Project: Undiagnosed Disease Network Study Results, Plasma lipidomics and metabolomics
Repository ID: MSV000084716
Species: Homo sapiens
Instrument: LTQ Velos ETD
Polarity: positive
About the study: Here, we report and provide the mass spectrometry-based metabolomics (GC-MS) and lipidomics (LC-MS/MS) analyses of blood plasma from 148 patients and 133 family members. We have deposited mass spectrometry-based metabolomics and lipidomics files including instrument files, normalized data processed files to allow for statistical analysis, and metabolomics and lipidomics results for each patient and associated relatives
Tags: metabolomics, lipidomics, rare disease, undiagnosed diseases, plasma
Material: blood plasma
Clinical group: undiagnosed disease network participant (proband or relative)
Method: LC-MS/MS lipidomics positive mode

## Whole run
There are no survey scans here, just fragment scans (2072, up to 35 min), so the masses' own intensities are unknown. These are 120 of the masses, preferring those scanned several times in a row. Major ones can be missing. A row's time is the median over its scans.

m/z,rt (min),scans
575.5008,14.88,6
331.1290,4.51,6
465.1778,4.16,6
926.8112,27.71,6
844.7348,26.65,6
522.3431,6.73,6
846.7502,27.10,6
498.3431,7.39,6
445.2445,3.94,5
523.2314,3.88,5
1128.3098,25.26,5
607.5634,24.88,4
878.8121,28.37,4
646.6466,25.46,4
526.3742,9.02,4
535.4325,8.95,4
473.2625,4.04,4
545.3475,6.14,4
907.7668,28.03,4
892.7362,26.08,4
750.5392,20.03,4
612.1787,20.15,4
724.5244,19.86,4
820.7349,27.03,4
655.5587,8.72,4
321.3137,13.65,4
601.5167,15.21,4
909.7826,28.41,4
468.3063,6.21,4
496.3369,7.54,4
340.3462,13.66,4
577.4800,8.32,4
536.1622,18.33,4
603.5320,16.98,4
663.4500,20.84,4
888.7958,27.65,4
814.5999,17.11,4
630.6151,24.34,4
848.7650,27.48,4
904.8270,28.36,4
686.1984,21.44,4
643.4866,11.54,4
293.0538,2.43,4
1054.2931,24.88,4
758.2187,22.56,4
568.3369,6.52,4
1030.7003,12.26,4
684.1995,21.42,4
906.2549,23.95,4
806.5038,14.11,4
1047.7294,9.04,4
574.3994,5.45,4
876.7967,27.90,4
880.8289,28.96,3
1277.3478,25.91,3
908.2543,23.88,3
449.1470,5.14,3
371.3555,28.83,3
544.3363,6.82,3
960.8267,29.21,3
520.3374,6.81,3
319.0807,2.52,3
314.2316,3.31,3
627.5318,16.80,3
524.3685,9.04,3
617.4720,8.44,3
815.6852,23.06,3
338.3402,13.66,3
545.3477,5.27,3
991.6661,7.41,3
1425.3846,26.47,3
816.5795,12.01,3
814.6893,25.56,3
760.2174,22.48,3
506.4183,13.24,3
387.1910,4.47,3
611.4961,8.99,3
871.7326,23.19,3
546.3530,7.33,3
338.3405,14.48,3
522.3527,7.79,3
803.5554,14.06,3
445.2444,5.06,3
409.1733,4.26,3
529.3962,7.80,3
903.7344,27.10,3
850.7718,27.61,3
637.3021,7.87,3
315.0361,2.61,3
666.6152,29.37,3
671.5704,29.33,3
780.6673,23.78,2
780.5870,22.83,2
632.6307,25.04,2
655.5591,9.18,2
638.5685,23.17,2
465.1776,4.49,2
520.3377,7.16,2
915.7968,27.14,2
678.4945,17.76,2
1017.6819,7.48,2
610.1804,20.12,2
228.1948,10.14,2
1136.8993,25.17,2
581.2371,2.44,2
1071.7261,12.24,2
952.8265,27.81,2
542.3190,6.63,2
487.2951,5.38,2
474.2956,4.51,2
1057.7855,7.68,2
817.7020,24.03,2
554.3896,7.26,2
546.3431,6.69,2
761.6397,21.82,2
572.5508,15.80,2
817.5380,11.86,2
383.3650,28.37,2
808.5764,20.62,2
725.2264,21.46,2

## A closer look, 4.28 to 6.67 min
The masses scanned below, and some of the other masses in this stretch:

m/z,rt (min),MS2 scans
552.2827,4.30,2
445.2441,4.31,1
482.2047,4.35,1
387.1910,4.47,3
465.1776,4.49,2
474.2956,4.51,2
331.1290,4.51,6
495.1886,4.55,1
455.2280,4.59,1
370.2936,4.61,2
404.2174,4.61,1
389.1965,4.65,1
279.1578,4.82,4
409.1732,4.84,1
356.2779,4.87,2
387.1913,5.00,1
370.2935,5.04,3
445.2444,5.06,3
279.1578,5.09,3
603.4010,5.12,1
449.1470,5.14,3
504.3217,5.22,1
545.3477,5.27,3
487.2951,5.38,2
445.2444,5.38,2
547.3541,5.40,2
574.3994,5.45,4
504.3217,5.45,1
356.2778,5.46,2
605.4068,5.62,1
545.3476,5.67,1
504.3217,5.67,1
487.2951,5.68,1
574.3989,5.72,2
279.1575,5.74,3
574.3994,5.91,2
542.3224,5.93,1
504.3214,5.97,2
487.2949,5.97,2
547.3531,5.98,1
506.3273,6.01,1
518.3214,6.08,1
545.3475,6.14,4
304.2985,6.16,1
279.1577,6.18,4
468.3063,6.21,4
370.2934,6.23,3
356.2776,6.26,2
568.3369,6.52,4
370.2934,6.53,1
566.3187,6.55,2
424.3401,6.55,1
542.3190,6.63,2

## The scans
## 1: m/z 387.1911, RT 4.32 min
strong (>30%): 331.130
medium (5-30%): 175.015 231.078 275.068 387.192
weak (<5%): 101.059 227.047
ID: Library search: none. Candidate ion formulas, none certain: C19H32O6P+ 0.53; C24H28NaO3+ 0.08. The first would be C19H31O6P as [M+H]+. If C19H32O6P+: peaks explained: 331.130 C15H24O6P+, 275.068 C11H16O6P+, 231.078 C10H16O4P+, 175.015 C6H8O4P+. Losses from the precursor: C4H8 to 331.130.

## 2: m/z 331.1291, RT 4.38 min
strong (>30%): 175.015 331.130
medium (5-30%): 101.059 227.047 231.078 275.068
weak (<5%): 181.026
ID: Tentative composition C15H24O6P+.
Ranked candidates for C15H23O6P [M+H]+: 0.15 CCCCOP(=O)(OCC1(CO)COC1)Oc1ccccc1 (in silico); 0.85 not listed
Peak assignments: 101.059 = C5H9O2+; 175.015 = C6H8O4P+; 227.047 = C10H12O4P+; 231.078 = C10H16O4P+; 275.068 = C11H16O6P+ loss of C4H8; 331.130 = C15H24O6P+ (precursor)

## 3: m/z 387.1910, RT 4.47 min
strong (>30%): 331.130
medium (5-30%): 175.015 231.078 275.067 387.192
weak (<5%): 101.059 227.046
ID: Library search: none. Candidate ion formulas, none certain: C19H32O6P+ 0.55; C24H28NaO3+ 0.09. The first would be C19H31O6P as [M+H]+. If C19H32O6P+: assigned ions: 331.130 C15H24O6P+, 275.067 C11H16O6P+, 231.078 C10H16O4P+, 175.015 C6H8O4P+. Losses from the precursor: C4H8 to 331.130.

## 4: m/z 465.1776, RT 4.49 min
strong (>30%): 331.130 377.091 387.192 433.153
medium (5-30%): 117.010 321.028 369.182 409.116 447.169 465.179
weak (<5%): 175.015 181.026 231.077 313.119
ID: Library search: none. Candidate ion formulas, none certain: C20H35O8P2+ 0.60. The first would be C20H34O8P2 as [M+H]+. If C20H35O8P2+: assigned product ions: 447.169 C20H33O7P2+, 433.153 C19H31O7P2+, 409.116 C16H27O8P2+, 377.091 C15H23O7P2+, 369.182 C19H30O5P+, 321.028 C11H15O7P2+, 313.119 C15H22O5P+, 181.026 C5H10O5P+. Losses from the precursor: CH4O to 433.153, C4H8 to 409.116.

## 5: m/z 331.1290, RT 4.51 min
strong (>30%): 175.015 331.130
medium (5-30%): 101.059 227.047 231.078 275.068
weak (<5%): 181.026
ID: Tentative composition C15H24O6P+.
Ranked candidates for C15H23O6P [M+H]+: 0.15 CCCCOP(=O)(OCC1(CO)COC1)Oc1ccccc1 (in silico); 0.85 not listed
Peak assignments: 101.059 = C5H9O2+; 175.015 = C6H8O4P+; 227.047 = C10H12O4P+; 231.078 = C10H16O4P+; 275.068 = C11H16O6P+ loss of C4H8; 331.130 = C15H24O6P+ (precursor)

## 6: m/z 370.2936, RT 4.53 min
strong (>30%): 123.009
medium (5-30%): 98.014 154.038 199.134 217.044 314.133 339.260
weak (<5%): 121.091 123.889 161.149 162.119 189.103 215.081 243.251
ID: Tentative composition C21H40NO4+. A better scan would help confirm this.

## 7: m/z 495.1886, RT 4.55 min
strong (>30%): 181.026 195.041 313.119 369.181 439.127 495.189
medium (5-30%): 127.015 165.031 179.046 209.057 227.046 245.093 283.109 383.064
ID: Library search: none. Candidate ion formulas, none certain: C21H37O9P2+ 0.58. The first would be C21H36O9P2 as [M+H]+. If C21H37O9P2+: fragments: 439.127 C17H29O9P2+, 383.064 C13H21O9P2+, 369.181 C19H30O5P+, 313.119 C15H22O5P+, 283.109 C14H20O4P+, 245.093 C11H18O4P+, 227.046 C10H12O4P+, 209.057 C7H14O5P+, 195.041 C6H12O5P+, 181.026 C5H10O5P+, 179.046 C6H12O4P+, 165.031 C5H10O4P+, 127.015 C2H8O4P+. Losses from the precursor: C4H8 to 439.127.

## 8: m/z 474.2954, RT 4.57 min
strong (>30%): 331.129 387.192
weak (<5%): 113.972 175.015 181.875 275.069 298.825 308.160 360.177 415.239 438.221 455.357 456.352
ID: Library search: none. Candidate ion formulas, none certain: C24H45NO6P+ 0.64. The first would be C24H44NO6P as [M+H]+. If C24H45NO6P+: fragment formulas: 387.192 C19H32O6P+, 331.129 C15H24O6P+.

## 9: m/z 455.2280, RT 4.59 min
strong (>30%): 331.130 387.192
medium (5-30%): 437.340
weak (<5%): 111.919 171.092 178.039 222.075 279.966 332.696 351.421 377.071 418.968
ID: C25H27N8O+; most likely C25H26N8O as [M+H]+. No structure assigned. A better scan would help confirm this.
Peak assignments: 331.130 = C18H15N6O+; 387.192 = C22H23N6O+ loss of C3H4N2

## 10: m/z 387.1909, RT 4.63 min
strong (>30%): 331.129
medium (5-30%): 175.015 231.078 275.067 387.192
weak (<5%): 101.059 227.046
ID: Tentative composition C22H23N6O+. May be an in-source fragment.
Peak assignments: 331.129 = C18H15N6O+ loss of C4H8; 387.192 = C22H23N6O+ (precursor)

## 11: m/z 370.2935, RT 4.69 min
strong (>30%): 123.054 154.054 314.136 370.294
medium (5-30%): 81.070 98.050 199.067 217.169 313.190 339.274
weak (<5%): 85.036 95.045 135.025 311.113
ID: Tentative composition C21H40NO4+. A better scan would help confirm this.

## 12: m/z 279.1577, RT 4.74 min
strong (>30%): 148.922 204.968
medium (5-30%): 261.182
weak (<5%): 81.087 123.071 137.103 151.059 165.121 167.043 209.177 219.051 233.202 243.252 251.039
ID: Composition C16H23O4+; not identified further. A better scan would help confirm this. Some main peaks are unassigned, so the spectrum may be mixed.

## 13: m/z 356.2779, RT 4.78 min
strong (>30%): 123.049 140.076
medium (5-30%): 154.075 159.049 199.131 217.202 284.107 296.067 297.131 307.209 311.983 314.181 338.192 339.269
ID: Tentative composition C20H38NO4+. A better scan would help confirm this. Some main peaks are unassigned, so the spectrum may be mixed.

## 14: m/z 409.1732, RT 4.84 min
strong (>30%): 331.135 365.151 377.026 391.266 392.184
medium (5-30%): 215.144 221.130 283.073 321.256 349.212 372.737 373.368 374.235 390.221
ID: Tentative composition C23H25N2O5+. A better scan would help confirm this. Some main peaks are unassigned, so the spectrum may be mixed.

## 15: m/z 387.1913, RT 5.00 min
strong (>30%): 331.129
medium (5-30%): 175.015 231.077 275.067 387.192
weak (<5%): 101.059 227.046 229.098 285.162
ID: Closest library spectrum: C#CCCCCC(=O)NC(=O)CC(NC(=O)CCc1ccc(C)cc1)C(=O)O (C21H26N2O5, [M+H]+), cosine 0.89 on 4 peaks; too weak to name it. Candidate ion formulas, none certain: C19H32O6P+ 0.52; C24H28NaO3+ 0.08. The first would be C19H31O6P as [M+H]+. If C19H32O6P+: fragments: 331.129 C15H24O6P+, 275.067 C11H16O6P+, 231.077 C10H16O4P+, 229.098 C11H18O3P+, 175.015 C6H8O4P+. Losses from the precursor: C4H8 to 331.129.

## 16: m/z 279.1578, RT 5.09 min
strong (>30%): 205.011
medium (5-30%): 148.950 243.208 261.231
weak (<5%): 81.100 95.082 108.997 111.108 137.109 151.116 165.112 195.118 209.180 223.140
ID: Composition C16H23O4+; not identified further. A better scan would help confirm this. Some main peaks are unassigned, so the spectrum may be mixed.

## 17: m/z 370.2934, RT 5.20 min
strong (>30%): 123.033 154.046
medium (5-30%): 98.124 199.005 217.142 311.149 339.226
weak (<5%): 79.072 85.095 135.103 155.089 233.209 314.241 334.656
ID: Tentative composition C21H40NO4+. A better scan would help confirm this.

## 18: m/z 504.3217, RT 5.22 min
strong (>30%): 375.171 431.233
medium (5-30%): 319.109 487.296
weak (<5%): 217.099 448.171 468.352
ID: Tentative composition C29H47NO4P+.
Ranked candidates for C29H43O4P [M+NH4]+: 0.47 CC(C)(C)c1cc2c(c(C(C)(C)C)c1)OP(=O)(O)Oc1c(cc(C(C)(C)C)cc1C(C)(C)C)C2; 0.53 not listed
Peak assignments: 319.109 = C17H20O4P+; 375.171 = C21H28O4P+; 431.233 = C25H36O4P+ loss of C4H11N; 487.296 = C29H44O4P+ loss of NH3

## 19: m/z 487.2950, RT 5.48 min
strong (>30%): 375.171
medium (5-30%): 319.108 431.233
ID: Tentatively CC(C)(C)c1cc2c(c(C(C)(C)C)c1)OP(=O)(O)Oc1c(cc(C(C)(C)C)cc1C(C)(C)C)C2 (C29H43O4P, [M+H]+). Likely class: Organic phosphoric acids and derivatives.
Ranked candidates for C29H43O4P [M+H]+: 0.53 CC(C)(C)c1cc2c(c(C(C)(C)C)c1)OP(=O)(O)Oc1c(cc(C(C)(C)C)cc1C(C)(C)C)C2; 0.04 CC(C)(C)c1ccc2c(C(C)(C)C)c1Cc1c(C(C)(C)C)ccc(c1C(C)(C)C)OP(=O)(O)O2; 0.04 COP1(=O)Oc2c(cc(C(C)(C)C)cc2C(C)(C)C)-c2cc(C(C)(C)C)cc(C(C)(C)C)c2O1; 0.04 CC(C)(C)c1cc2c(c(C(C)(C)C)c1)Cc1c(cc(C(C)(C)C)cc1C(C)(C)C)OP(=O)(O)O2; 0.35 not listed
Peak assignments: 319.108 = C17H20O4P+; 375.171 = C21H28O4P+; 431.233 = C25H36O4P+ loss of C4H8

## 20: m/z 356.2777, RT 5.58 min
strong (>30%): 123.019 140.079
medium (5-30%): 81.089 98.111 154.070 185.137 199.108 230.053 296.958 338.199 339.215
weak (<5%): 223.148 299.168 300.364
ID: Tentative composition C20H38NO4+. A better scan would help confirm this. Some main peaks are unassigned, so the spectrum may be mixed.

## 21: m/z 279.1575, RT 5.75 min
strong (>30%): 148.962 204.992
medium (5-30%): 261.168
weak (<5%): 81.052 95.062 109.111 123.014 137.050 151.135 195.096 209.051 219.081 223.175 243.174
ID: Composition C16H23O4+; not identified further. A better scan would help confirm this. Some main peaks are unassigned, so the spectrum may be mixed.

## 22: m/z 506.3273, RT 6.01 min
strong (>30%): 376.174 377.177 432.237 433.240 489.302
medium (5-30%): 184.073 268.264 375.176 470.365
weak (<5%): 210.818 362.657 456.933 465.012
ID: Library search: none. Candidate ion formulas, none certain: C29H48NO4S+ 0.52; C23H49NNaO9+ 0.45. If C29H48NO4S+: fragments: 489.302 C29H45O4S+, 433.240 C25H37O4S+, 377.177 C21H29O4S+, 268.264 C17H34NO+. Losses from the precursor: NH3 to 489.302.

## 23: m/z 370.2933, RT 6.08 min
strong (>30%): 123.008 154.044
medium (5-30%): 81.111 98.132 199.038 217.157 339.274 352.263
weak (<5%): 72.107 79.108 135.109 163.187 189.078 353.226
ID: Tentative composition C21H40NO4+.

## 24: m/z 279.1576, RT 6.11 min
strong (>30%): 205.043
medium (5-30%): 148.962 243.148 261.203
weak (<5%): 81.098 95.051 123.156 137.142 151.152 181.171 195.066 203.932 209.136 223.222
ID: Composition C16H23O4+; not identified further. A better scan would help confirm this. Some main peaks are unassigned, so the spectrum may be mixed.

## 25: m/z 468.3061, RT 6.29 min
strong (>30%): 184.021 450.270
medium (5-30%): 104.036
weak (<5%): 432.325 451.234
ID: Composition C22H47NO7P+; not identified further. A better scan would help confirm this.

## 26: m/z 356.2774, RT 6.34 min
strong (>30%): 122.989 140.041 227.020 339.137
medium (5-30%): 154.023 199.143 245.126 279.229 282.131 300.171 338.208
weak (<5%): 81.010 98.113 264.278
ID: Tentative composition C20H38NO4+. A better scan would help confirm this. Some main peaks are unassigned, so the spectrum may be mixed.

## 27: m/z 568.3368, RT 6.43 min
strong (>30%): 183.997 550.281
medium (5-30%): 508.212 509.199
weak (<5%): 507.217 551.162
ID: Composition C30H51NO7P+; not identified further. A better scan would help confirm this. Some main peaks are unassigned, so the spectrum may be mixed.

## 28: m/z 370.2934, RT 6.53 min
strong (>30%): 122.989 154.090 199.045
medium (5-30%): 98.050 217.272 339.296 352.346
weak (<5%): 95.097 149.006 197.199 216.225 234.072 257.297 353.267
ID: Tentative composition C21H40NO4+. A better scan would help confirm this. Some main peaks are unassigned, so the spectrum may be mixed.

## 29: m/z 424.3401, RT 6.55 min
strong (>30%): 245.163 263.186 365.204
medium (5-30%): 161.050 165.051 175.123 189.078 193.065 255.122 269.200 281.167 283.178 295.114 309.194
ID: Tentative composition C25H46NO4+. A better scan would help confirm this.

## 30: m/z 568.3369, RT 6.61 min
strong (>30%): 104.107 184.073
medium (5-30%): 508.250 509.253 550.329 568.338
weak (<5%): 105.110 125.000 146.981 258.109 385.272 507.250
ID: A weak lead: LPC 22:6, C30H50NO7P, [M+H]+.
Peak assignments: 104.107 = C5H14NO+; 184.073 = C5H15NO4P+; 550.329 = C30H49NO6P+ loss of H2O; 568.338 = C30H51NO7P+ (precursor)

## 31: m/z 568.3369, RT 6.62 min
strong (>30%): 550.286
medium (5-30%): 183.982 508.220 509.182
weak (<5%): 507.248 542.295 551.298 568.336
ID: Composition C30H51NO7P+; not identified further. A better scan would help confirm this. Some main peaks are unassigned, so the spectrum may be mixed.

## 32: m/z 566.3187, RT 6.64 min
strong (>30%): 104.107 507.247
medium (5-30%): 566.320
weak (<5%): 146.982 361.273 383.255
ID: Probably LPC 20:4, C28H50NO7P, as [M+Na]+.
Peak assignments: 104.107 = C5H14NO+; 507.247 = C25H41NaO7P+ loss of C3H9N; 566.320 = C28H50NNaO7P+ (precursor)

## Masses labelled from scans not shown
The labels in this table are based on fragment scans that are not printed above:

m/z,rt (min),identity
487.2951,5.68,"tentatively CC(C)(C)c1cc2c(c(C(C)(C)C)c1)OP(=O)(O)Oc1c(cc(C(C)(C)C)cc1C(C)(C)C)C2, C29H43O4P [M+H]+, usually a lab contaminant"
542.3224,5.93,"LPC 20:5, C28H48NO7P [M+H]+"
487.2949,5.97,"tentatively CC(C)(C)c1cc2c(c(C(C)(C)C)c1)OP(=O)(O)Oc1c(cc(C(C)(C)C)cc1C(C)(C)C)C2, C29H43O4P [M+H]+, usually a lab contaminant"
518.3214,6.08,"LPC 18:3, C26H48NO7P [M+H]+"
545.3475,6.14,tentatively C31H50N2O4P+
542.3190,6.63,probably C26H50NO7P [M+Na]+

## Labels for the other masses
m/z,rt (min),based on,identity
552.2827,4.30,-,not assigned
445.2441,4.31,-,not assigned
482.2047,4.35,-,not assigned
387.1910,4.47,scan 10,tentatively C22H23N6O+
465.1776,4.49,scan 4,not assigned
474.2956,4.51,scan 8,not assigned
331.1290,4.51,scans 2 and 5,tentatively C15H24O6P+
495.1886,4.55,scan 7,not assigned
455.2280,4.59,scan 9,probably C25H26N8O [M+H]+
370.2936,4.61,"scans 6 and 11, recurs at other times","tentatively C21H40NO4+ (perhaps background, or a peak's tail)"
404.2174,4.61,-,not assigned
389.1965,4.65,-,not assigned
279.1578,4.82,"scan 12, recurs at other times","probably C16H23O4+ (the spectrum may be mixed) (perhaps background, or a peak's tail)"
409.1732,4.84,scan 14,tentatively C23H25N2O5+ (the spectrum may be mixed)
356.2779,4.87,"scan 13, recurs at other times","tentatively C20H38NO4+ (the spectrum may be mixed) (perhaps background, or a peak's tail)"
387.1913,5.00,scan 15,not assigned
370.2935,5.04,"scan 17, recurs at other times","tentatively C21H40NO4+ (perhaps background, or a peak's tail)"
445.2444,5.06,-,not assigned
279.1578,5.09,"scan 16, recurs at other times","probably C16H23O4+ (the spectrum may be mixed) (perhaps background, or a peak's tail)"
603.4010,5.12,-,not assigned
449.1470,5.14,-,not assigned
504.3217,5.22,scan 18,tentatively C29H47NO4P+
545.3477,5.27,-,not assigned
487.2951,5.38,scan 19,"tentatively CC(C)(C)c1cc2c(c(C(C)(C)C)c1)OP(=O)(O)Oc1c(cc(C(C)(C)C)cc1C(C)(C)C)C2, C29H43O4P [M+H]+, usually a lab contaminant"
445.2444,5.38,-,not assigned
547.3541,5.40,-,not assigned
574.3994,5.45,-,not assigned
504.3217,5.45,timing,"probably [M+NH4]+ of the molecule that gives 487.2951 (C29H43O4P), usually a lab contaminant"
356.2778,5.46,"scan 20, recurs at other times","tentatively C20H38NO4+ (the spectrum may be mixed) (perhaps background, or a peak's tail)"
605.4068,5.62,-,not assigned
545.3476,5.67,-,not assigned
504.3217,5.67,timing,"probably [M+NH4]+ of the molecule that gives 487.2951 (C29H43O4P), usually a lab contaminant"
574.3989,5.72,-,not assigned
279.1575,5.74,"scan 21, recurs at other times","probably C16H23O4+ (the spectrum may be mixed) (perhaps background, or a peak's tail)"
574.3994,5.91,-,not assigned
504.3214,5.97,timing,"probably [M+NH4]+ of the molecule that gives 487.2949 (C29H43O4P), usually a lab contaminant"
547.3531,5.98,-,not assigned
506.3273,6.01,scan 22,not assigned
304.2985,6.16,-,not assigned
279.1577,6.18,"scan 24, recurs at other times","probably C16H23O4+ (the spectrum may be mixed) (perhaps background, or a peak's tail)"
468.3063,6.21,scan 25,probably C22H47NO7P+
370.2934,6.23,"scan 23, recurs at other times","tentatively C21H40NO4+ (perhaps background, or a peak's tail)"
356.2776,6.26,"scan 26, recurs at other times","tentatively C20H38NO4+ (the spectrum may be mixed) (perhaps background, or a peak's tail)"
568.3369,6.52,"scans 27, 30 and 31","tentatively LPC 22:6, C30H50NO7P [M+H]+"
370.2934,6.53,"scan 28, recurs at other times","tentatively C21H40NO4+ (the spectrum may be mixed) (perhaps background, or a peak's tail)"
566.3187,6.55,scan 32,"likely LPC 20:4, C28H50NO7P [M+Na]+"
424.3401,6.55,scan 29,tentatively C25H46NO4+

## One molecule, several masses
- At 5.38 min, 2 masses probably come from one molecule, tentatively CC(C)(C)c1cc2c(c(C(C)(C)C)c1)OP(=O)(O)Oc1c(cc(C(C)(C)C)cc1C(C)(C)C)C2 (C29H43O4P), usually a lab contaminant: 487.2951 [M+H]+ and 504.3217 [M+NH4]+.
- At 5.68 min, 2 masses probably come from one molecule, tentatively CC(C)(C)c1cc2c(c(C(C)(C)C)c1)OP(=O)(O)Oc1c(cc(C(C)(C)C)cc1C(C)(C)C)C2 (C29H43O4P), usually a lab contaminant: 487.2951 [M+H]+ and 504.3217 [M+NH4]+.
- At 5.97 min, 2 masses probably come from one molecule, tentatively CC(C)(C)c1cc2c(c(C(C)(C)C)c1)OP(=O)(O)Oc1c(cc(C(C)(C)C)cc1C(C)(C)C)C2 (C29H43O4P), usually a lab contaminant: 487.2949 [M+H]+ and 504.3214 [M+NH4]+.